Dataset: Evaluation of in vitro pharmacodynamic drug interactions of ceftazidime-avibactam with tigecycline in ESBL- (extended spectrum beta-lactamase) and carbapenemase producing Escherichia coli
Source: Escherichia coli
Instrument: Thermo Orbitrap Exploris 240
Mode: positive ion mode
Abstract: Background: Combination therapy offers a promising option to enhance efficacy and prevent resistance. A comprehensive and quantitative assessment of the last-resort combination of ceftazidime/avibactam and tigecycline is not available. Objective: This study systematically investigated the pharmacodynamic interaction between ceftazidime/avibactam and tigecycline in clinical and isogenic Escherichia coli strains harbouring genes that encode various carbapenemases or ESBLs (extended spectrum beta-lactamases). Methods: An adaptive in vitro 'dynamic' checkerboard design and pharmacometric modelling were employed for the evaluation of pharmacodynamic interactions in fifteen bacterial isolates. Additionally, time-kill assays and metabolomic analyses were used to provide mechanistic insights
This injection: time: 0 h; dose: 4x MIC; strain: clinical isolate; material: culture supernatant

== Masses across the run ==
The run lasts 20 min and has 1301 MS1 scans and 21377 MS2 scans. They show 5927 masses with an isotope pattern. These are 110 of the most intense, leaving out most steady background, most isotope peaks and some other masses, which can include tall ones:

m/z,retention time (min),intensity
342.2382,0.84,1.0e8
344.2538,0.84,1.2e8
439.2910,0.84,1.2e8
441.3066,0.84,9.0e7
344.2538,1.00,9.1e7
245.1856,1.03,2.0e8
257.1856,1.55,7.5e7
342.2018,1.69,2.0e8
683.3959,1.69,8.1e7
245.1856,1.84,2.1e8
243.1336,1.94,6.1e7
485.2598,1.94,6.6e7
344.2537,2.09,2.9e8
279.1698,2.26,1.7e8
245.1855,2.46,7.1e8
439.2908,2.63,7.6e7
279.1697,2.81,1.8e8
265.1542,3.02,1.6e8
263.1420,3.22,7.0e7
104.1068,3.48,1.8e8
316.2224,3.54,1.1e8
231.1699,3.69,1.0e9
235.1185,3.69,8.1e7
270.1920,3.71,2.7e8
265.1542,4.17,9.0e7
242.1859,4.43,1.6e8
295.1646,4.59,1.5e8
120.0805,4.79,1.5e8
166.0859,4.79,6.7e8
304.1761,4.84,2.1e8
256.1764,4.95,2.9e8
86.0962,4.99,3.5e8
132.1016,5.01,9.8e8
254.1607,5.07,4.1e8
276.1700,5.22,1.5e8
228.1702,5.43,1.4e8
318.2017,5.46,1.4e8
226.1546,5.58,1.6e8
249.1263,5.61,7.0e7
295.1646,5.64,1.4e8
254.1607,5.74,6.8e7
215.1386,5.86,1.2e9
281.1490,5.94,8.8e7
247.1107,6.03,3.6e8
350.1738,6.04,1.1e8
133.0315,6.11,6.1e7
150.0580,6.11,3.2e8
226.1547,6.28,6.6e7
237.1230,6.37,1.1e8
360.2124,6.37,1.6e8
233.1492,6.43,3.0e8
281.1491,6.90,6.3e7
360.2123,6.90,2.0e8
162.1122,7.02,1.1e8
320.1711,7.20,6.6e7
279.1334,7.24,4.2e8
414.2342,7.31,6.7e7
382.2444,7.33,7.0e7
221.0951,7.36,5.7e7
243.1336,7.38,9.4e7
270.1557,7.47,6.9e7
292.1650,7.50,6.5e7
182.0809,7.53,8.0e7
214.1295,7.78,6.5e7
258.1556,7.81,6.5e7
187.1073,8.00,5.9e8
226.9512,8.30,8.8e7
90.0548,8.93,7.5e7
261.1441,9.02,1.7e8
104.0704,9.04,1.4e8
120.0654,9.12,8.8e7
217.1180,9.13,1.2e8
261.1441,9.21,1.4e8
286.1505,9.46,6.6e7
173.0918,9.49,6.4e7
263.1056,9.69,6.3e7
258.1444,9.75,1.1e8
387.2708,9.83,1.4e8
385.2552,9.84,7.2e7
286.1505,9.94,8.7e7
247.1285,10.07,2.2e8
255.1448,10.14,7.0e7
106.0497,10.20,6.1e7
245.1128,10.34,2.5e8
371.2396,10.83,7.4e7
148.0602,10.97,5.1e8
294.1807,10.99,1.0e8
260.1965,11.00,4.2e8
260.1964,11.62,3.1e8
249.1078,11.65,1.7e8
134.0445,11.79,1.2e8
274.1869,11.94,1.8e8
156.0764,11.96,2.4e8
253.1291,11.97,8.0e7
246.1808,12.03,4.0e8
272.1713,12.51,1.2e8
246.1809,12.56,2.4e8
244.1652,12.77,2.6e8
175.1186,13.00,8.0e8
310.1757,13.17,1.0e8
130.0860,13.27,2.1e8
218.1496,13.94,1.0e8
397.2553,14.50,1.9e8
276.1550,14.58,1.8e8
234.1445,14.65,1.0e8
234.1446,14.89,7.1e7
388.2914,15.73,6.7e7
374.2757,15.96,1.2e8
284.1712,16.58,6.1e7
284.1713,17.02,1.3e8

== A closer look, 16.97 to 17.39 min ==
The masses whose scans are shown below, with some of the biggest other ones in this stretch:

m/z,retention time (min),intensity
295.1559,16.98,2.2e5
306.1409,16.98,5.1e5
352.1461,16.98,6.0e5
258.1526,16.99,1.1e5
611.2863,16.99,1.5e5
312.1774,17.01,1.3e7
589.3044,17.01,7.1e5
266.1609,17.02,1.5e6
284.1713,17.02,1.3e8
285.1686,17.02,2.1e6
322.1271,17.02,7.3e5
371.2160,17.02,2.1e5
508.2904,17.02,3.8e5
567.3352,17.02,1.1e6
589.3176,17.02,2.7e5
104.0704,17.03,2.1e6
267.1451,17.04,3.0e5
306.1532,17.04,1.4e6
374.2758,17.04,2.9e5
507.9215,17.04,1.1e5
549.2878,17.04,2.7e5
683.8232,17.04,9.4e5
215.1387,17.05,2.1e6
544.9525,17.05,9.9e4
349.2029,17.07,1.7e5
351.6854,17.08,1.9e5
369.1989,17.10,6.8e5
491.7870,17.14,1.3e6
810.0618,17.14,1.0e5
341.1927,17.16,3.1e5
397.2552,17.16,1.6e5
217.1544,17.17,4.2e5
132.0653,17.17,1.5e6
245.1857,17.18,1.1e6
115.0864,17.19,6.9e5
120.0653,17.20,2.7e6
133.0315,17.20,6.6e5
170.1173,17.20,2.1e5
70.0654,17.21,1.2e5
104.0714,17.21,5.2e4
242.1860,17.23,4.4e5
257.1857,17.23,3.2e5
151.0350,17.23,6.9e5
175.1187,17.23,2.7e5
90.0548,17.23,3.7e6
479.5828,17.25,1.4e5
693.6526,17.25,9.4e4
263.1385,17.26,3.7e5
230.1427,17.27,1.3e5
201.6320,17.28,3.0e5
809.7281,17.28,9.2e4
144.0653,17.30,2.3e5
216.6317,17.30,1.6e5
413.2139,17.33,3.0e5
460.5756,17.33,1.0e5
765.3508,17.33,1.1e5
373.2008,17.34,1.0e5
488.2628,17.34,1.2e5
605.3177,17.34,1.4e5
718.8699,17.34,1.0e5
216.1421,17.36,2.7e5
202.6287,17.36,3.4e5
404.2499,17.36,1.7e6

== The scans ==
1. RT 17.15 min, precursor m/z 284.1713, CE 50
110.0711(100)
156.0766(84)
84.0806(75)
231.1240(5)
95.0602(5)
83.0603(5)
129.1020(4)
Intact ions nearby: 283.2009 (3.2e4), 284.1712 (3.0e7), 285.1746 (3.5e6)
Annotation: [M+H]+ of C12H21N5O3; probably lysylhistidine, NCCCCC(N)C(=O)NC(Cc1cnc[nH]1)C(=O)O or a near isomer. (p = 0.72). Likely class: Carboxylic acids and derivatives.
Peaks:
83.0603 C4H7N2+
84.0806 C5H10N+
95.0602 C5H7N2+
110.0711 C5H8N3+
129.1020 C6H13N2O+
156.0766 C6H10N3O2+
231.1240 C12H15N4O+ loss of 2 H2O + NH3

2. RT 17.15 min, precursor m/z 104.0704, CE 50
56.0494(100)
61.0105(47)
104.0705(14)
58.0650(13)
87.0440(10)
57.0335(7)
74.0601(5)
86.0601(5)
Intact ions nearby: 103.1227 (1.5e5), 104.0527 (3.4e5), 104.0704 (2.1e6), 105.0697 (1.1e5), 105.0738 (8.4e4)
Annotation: C4H10NO2+; most likely C4H9NO2 as [M+H]+. No structure assigned. (p = 0.86).
Chance of each structure for C4H9NO2 [M+H]+:
(3-aminooxetan-3-yl)methanol, NC1(CO)COC1 11%
none of these 89%
Peaks:
56.0494 C3H6N+ loss of CH4O2
57.0335 C3H5O+ loss of CH5NO
58.0650 C3H8N+ loss of CH2O2
74.0601 C3H8NO+ loss of CH2O
86.0601 C4H8NO+ loss of H2O
87.0440 C4H7O2+ loss of NH3
104.0705 C4H10NO2+ precursor

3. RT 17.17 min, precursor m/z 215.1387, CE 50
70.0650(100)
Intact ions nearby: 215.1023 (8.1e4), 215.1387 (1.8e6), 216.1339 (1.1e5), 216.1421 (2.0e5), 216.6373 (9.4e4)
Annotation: [M+H]+ of C10H18N2O3; probably H-Pro-Val-OH, CC(C)C(NC(=O)C1CCCN1)C(=O)O or a near isomer. (p = 0.78). Likely class: Carboxylic acids and derivatives.
Peaks:
70.0650 C4H8N+

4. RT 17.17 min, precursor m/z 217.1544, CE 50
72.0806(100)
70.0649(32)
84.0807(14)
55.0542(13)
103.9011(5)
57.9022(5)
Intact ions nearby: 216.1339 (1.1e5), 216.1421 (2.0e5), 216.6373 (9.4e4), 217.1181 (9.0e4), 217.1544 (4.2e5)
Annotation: C10H21N2O3+; most likely C10H20N2O3 as [M+H]+. No structure assigned. (p = 0.87).
Chance of each structure for C10H20N2O3 [M+H]+:
Valylvaline, CC(C)C(N)C(=O)NC(C(=O)O)C(C)C 13%
none of these 87%
Peaks:
55.0542 C4H7+
70.0649 C4H8N+
72.0806 C4H10N+
84.0807 C5H10N+

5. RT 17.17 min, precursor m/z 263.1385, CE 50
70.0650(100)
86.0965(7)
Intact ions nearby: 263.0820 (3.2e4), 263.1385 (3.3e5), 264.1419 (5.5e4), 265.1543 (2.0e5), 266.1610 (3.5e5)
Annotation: Tentative composition C14H19N2O3+. (p = 0.80).
Peaks:
70.0650 C4H8N+
86.0965 C5H12N+

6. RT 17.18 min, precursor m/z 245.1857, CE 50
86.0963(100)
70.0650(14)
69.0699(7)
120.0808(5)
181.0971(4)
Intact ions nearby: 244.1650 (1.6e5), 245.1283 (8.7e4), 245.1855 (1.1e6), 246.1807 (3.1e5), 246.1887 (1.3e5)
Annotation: [M+H]+ of C12H24N2O3; a weak lead is H-Leu-Ile-OH, CCC(C)C(NC(=O)C(N)CC(C)C)C(=O)O or something close to it. (p = 0.57). Likely class: Carboxylic acids and derivatives.
Peaks:
69.0699 C5H9+
70.0650 C4H8N+
86.0963 C5H12N+
120.0808 C8H10N+

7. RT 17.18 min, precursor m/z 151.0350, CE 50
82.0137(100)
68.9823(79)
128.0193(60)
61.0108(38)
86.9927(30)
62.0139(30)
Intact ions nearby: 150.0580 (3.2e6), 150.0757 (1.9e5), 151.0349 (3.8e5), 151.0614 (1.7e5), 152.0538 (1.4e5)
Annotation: Likely magnesium adduct ion: MgC5H7N2O2+. This scan alone may not settle the call. (p = 0.77)

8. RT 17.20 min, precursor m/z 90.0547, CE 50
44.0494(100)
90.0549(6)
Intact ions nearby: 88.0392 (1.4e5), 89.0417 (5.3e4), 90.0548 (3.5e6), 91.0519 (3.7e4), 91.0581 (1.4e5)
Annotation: Tentatively Alanine, CC(N)C(=O)O (C3H7NO2, [M+H]+). (p = 0.51). Likely class: Carboxylic acids and derivatives.
Chance of each structure for C3H7NO2 [M+H]+:
Alanine, CC(N)C(=O)O 51%
Sarcosine, CNCC(=O)O 13%
none of these 36%
Peaks:
44.0494 C2H6N+ loss of CH2O2
90.0549 C3H8NO2+ precursor

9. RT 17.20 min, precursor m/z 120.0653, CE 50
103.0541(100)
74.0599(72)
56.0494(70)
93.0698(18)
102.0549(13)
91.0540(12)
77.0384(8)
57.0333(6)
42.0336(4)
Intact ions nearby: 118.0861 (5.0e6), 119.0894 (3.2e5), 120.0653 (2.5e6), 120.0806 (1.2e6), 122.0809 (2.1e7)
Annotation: Ion formula C4H10NO3+; adduct and structure open. (p = 1.00). Likely class: Carboxylic acids and derivatives.
Peaks:
42.0336 C2H4N+ loss of C2H6O3
56.0494 C3H6N+ loss of CH2O2 + H2O
57.0333 C3H5O+ loss of CH5NO2
74.0599 C3H8NO+ loss of CH2O2
102.0549 C4H8NO2+ loss of H2O

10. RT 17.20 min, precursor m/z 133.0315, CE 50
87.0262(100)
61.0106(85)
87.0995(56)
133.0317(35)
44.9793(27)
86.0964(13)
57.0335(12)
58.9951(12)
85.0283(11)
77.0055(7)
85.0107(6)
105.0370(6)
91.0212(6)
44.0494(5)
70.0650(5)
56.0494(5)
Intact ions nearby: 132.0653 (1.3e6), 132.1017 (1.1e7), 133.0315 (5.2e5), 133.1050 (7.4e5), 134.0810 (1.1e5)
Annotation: Mass differences fit CH2O2 to 87.0262. By mass alone: 85.0283 C4H5O2+, 57.0335 C3H5O+, 56.0494 C3H6N+. The spectrum may be mixed.

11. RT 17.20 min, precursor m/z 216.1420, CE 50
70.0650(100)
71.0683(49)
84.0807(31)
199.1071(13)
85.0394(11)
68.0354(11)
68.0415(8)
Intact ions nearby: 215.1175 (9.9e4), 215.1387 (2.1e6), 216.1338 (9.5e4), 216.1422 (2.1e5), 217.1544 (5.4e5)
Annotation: C10H19N2O3+; most likely C10H18N2O3 as [M+H]+. No structure assigned. (p = 0.93) Likely class: Carboxylic acids and derivatives. What was isolated is the M+1 isotope of that ion. The spectrum may be mixed.

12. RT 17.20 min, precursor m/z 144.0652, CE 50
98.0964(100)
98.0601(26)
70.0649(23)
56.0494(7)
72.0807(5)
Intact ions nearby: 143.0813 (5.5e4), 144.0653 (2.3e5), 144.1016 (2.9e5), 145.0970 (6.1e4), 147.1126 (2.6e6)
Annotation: C6H10NO3+; most likely C6H9NO3 as [M+H]+. No structure assigned. Some main peaks are unassigned, so the spectrum may be mixed. The spectrum may be mixed.

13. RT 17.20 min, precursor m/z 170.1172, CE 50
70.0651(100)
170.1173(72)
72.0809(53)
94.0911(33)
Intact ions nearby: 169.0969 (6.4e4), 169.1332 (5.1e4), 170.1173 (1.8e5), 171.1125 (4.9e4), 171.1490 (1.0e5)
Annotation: C9H16NO2+; most likely C9H15NO2 as [M+H]+. No structure assigned. (p = 0.84).
Peaks:
70.0651 C4H8N+
72.0809 C4H10N+ loss of C5H6O2
170.1173 C9H16NO2+ precursor

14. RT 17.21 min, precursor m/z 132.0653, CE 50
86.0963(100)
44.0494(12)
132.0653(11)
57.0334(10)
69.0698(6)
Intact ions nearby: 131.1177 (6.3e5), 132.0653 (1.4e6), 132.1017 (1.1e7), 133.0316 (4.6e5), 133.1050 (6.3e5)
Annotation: Ion formula C5H10NO3+; adduct and structure open. Some main peaks are unassigned, so the spectrum may be mixed. The spectrum may be mixed.

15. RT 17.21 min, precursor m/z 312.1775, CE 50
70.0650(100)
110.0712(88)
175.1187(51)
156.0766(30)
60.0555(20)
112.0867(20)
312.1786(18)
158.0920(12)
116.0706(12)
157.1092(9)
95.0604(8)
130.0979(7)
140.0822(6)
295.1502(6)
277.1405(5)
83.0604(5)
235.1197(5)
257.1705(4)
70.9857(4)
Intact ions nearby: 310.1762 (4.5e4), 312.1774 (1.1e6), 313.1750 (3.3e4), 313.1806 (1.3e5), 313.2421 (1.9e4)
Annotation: [M+H]+ of C12H21N7O3; a weak lead is arginylhistidine, N=C(N)NCCCC(N)C(=O)NC(Cc1cnc[nH]1)C(=O)O or something close to it. (p = 0.51). Likely class: Carboxylic acids and derivatives.
Chance of each structure for C12H21N7O3 [M+H]+:
arginylhistidine, N=C(N)NCCCC(N)C(=O)NC(Cc1cnc[nH]1)C(=O)O 32%
histidylarginine, NC(N)=NCCCC(NC(=O)C(N)Cc1cnc[nH]1)C(=O)O 5%
none of these 63%
Peaks:
70.0650 C4H8N+
83.0604 C4H7N2+
95.0604 C5H7N2+
110.0712 C5H8N3+
112.0867 C5H10N3+
116.0706 C5H10NO2+
130.0979 C5H12N3O+
140.0822 C6H10N3O+
156.0766 C6H10N3O2+
158.0920 C6H12N3O2+
175.1187 C6H15N4O2+
277.1405 C12H17N6O2+ loss of H2O + NH3
295.1502 C12H19N6O3+ loss of NH3
312.1786 C12H22N7O3+ precursor

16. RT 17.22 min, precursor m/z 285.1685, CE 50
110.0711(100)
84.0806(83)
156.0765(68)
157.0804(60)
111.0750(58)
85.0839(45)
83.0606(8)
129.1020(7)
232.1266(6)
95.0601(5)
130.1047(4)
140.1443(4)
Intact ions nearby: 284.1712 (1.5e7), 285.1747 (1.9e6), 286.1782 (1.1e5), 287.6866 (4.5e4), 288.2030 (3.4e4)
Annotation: By mass alone: 156.0765 C6H10N3O2+, 129.1020 C6H13N2O+, 110.0711 C5H8N3+, 84.0806 C5H10N+, 83.0606 C4H7N2+. The spectrum may be mixed.

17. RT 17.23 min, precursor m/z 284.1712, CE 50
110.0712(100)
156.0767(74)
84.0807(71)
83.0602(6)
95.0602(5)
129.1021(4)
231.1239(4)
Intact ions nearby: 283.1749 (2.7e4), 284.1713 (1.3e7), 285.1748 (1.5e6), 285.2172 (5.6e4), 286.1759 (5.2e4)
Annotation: [M+H]+ of C12H21N5O3; probably lysylhistidine, NCCCCC(N)C(=O)NC(Cc1cnc[nH]1)C(=O)O or a near isomer. (p = 0.72). Likely class: Carboxylic acids and derivatives.
Peaks:
83.0602 C4H7N2+
84.0807 C5H10N+
95.0602 C5H7N2+
110.0712 C5H8N3+
129.1021 C6H13N2O+
156.0767 C6H10N3O2+
231.1239 C12H15N4O+ loss of 2 H2O + NH3

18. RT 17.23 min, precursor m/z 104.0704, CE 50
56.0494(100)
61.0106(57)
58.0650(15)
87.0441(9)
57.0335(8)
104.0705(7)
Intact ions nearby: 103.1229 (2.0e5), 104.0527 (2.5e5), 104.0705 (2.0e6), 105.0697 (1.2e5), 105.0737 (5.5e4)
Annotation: C4H10NO2+; most likely C4H9NO2 as [M+H]+. No structure assigned. (p = 0.86).
Chance of each structure for C4H9NO2 [M+H]+:
(3-aminooxetan-3-yl)methanol, NC1(CO)COC1 11%
none of these 89%
Peaks:
56.0494 C3H6N+ loss of CH4O2
57.0335 C3H5O+ loss of CH5NO
58.0650 C3H8N+ loss of CH2O2
87.0441 C4H7O2+ loss of NH3
104.0705 C4H10NO2+ precursor

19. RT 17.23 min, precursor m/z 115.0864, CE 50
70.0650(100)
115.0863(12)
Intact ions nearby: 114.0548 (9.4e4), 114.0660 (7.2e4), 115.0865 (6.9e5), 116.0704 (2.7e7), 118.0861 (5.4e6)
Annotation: Ion formula C5H11N2O+; adduct and structure open. (p = 1.00). Likely class: Carboxylic acids and derivatives.
Peaks:
70.0650 C4H8N+ loss of CH3NO
115.0863 C5H11N2O+ precursor

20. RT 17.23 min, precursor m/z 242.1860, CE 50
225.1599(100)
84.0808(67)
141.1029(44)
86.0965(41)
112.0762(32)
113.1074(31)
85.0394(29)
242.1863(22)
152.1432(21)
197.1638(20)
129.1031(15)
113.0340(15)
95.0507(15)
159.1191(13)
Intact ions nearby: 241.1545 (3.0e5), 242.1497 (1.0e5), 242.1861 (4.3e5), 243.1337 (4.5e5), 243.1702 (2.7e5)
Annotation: C12H24N3O2+; most likely C12H23N3O2 as [M+H]+. No structure assigned. (p = 0.72).
Chance of each structure for C12H23N3O2 [M+H]+:
3-(4-aminobutyl)-6-(2-methylpropyl)piperazine-2,5-dione, CC(C)CC1NC(=O)C(CCCCN)NC1=O 29%
3-(4-aminobutyl)-6-[(2S)-butan-2-yl]piperazine-2,5-dione, CCC(C)C1NC(=O)C(CCCCN)NC1=O (in silico) 10%
none of these 61%
Peaks:
84.0808 C5H10N+
85.0394 C3H5N2O+
86.0965 C5H12N+
112.0762 C6H10NO+
113.0340 C4H5N2O2+
113.1074 C6H13N2+
141.1029 C7H13N2O+
152.1432 C10H18N+ loss of C2H6N2O2
197.1638 C11H21N2O+ loss of CH3NO
225.1599 C12H21N2O2+ loss of NH3
242.1863 C12H24N3O2+ precursor

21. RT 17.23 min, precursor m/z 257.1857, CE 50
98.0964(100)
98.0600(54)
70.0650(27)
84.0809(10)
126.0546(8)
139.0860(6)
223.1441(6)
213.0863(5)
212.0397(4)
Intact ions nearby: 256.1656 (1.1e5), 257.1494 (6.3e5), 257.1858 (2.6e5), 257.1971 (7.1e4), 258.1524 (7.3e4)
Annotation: Tentative composition C13H25N2O3+. (p = 0.83) The spectrum may be mixed.
Peaks:
70.0650 C4H8N+
84.0809 C5H10N+
98.0600 C5H8NO+
98.0964 C6H12N+
126.0546 C6H8NO2+
139.0860 C7H11N2O+
223.1441 C12H19N2O2+

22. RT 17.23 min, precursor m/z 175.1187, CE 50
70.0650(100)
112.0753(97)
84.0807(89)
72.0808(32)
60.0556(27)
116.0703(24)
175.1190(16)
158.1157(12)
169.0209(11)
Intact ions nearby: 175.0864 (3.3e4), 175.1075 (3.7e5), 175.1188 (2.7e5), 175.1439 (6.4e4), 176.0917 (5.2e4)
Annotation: [M+H]+ of C6H14N4O2, probably Arginine, NC(N)=NCCCC(N)C(=O)O. (p = 0.75) Likely class: Carboxylic acids and derivatives. The spectrum may be mixed.
Chance of each structure for C6H14N4O2 [M+H]+:
Arginine, NC(N)=NCCCC(N)C(=O)O 75%
none of these 25%
Peaks:
70.0650 C4H8N+
72.0808 C4H10N+
84.0807 C5H10N+ loss of CH5N3O2
116.0703 C5H10NO2+ loss of CH5N3
175.1190 C6H15N4O2+ precursor

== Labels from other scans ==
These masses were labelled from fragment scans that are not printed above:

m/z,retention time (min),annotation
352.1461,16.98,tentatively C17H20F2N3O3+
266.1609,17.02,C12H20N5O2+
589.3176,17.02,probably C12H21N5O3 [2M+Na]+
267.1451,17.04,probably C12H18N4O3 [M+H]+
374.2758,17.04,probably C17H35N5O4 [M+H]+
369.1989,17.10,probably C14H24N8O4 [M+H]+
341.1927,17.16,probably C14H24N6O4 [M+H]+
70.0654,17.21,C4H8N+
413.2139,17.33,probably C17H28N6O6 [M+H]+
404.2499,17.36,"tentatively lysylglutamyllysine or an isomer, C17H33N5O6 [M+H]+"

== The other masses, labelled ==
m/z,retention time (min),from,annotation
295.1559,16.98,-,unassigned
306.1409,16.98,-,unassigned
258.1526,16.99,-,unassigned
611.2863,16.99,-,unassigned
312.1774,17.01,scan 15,"tentatively arginylhistidine or an isomer, C12H21N7O3 [M+H]+"
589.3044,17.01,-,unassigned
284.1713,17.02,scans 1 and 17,"likely lysylhistidine or an isomer, C12H21N5O3 [M+H]+"
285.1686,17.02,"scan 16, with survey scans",probably an isotope peak of 284.1713
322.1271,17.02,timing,probably [M+K]+ of the molecule that gives 284.1713 (likely lysylhistidine or an isomer)
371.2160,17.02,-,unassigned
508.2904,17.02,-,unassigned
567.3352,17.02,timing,probably [2M+H]+ of the molecule that gives 589.3176 (C12H21N5O3)
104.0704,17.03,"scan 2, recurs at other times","probably C4H9NO2 [M+H]+ (perhaps background, or a peak's tail)"
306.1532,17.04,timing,probably [M+Na]+ of the molecule that gives 284.1713 (likely lysylhistidine or an isomer)
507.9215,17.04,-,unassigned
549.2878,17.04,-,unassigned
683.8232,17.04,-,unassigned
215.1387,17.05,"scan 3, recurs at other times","likely H-Pro-Val-OH or an isomer, C10H18N2O3 [M+H]+ (perhaps background, or a peak's tail)"
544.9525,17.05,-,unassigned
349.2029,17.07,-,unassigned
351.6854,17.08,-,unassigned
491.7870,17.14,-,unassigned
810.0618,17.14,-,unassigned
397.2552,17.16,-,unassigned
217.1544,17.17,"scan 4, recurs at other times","probably C10H20N2O3 [M+H]+ (perhaps background, or a peak's tail)"
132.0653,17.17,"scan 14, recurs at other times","probably C5H10NO3+ (the spectrum may be mixed) (perhaps background, or a peak's tail)"
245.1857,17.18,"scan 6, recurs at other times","tentatively H-Leu-Ile-OH or an isomer, C12H24N2O3 [M+H]+ (perhaps background, or a peak's tail)"
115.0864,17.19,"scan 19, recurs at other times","C5H11N2O+ (perhaps background, or a peak's tail)"
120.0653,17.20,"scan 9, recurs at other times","C4H10NO3+ (perhaps background, or a peak's tail)"
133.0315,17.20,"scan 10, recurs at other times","unassigned (perhaps background, or a peak's tail)"
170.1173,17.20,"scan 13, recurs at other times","probably C9H15NO2 [M+H]+ (perhaps background, or a peak's tail)"
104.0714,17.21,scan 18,probably C4H9NO2 [M+H]+
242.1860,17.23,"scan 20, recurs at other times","probably C12H23N3O2 [M+H]+ (perhaps background, or a peak's tail)"
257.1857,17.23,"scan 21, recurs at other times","tentatively C13H25N2O3+ (the spectrum may be mixed) (perhaps background, or a peak's tail)"
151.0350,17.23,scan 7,probably a magnesium adduct ion
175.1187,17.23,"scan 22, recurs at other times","likely Arginine, C6H14N4O2 [M+H]+ (the spectrum may be mixed) (perhaps background, or a peak's tail)"
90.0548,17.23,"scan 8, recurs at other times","tentatively Alanine, C3H7NO2 [M+H]+ (perhaps background, or a peak's tail)"
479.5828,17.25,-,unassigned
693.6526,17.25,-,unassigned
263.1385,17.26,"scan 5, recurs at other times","tentatively C14H19N2O3+ (perhaps background, or a peak's tail)"
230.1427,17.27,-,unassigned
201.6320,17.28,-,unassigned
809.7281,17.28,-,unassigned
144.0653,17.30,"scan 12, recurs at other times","probably C6H9NO3 [M+H]+ (the spectrum may be mixed) (perhaps background, or a peak's tail)"
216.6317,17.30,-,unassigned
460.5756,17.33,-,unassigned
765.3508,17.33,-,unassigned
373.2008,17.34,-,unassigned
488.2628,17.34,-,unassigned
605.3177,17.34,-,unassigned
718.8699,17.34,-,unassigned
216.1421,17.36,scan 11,perhaps an isotope peak of C10H19N2O3+
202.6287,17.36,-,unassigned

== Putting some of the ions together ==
- At 17.02 min, 3 masses probably come from one molecule, likely lysylhistidine or an isomer (C12H21N5O3): 284.1713 [M+H]+, 306.1532 [M+Na]+ and 322.1271 [M+K]+.
- At 17.02 min, 2 masses probably come from one molecule, C12H21N5O3: 589.3176 [2M+Na]+ and 567.3352 [2M+H]+.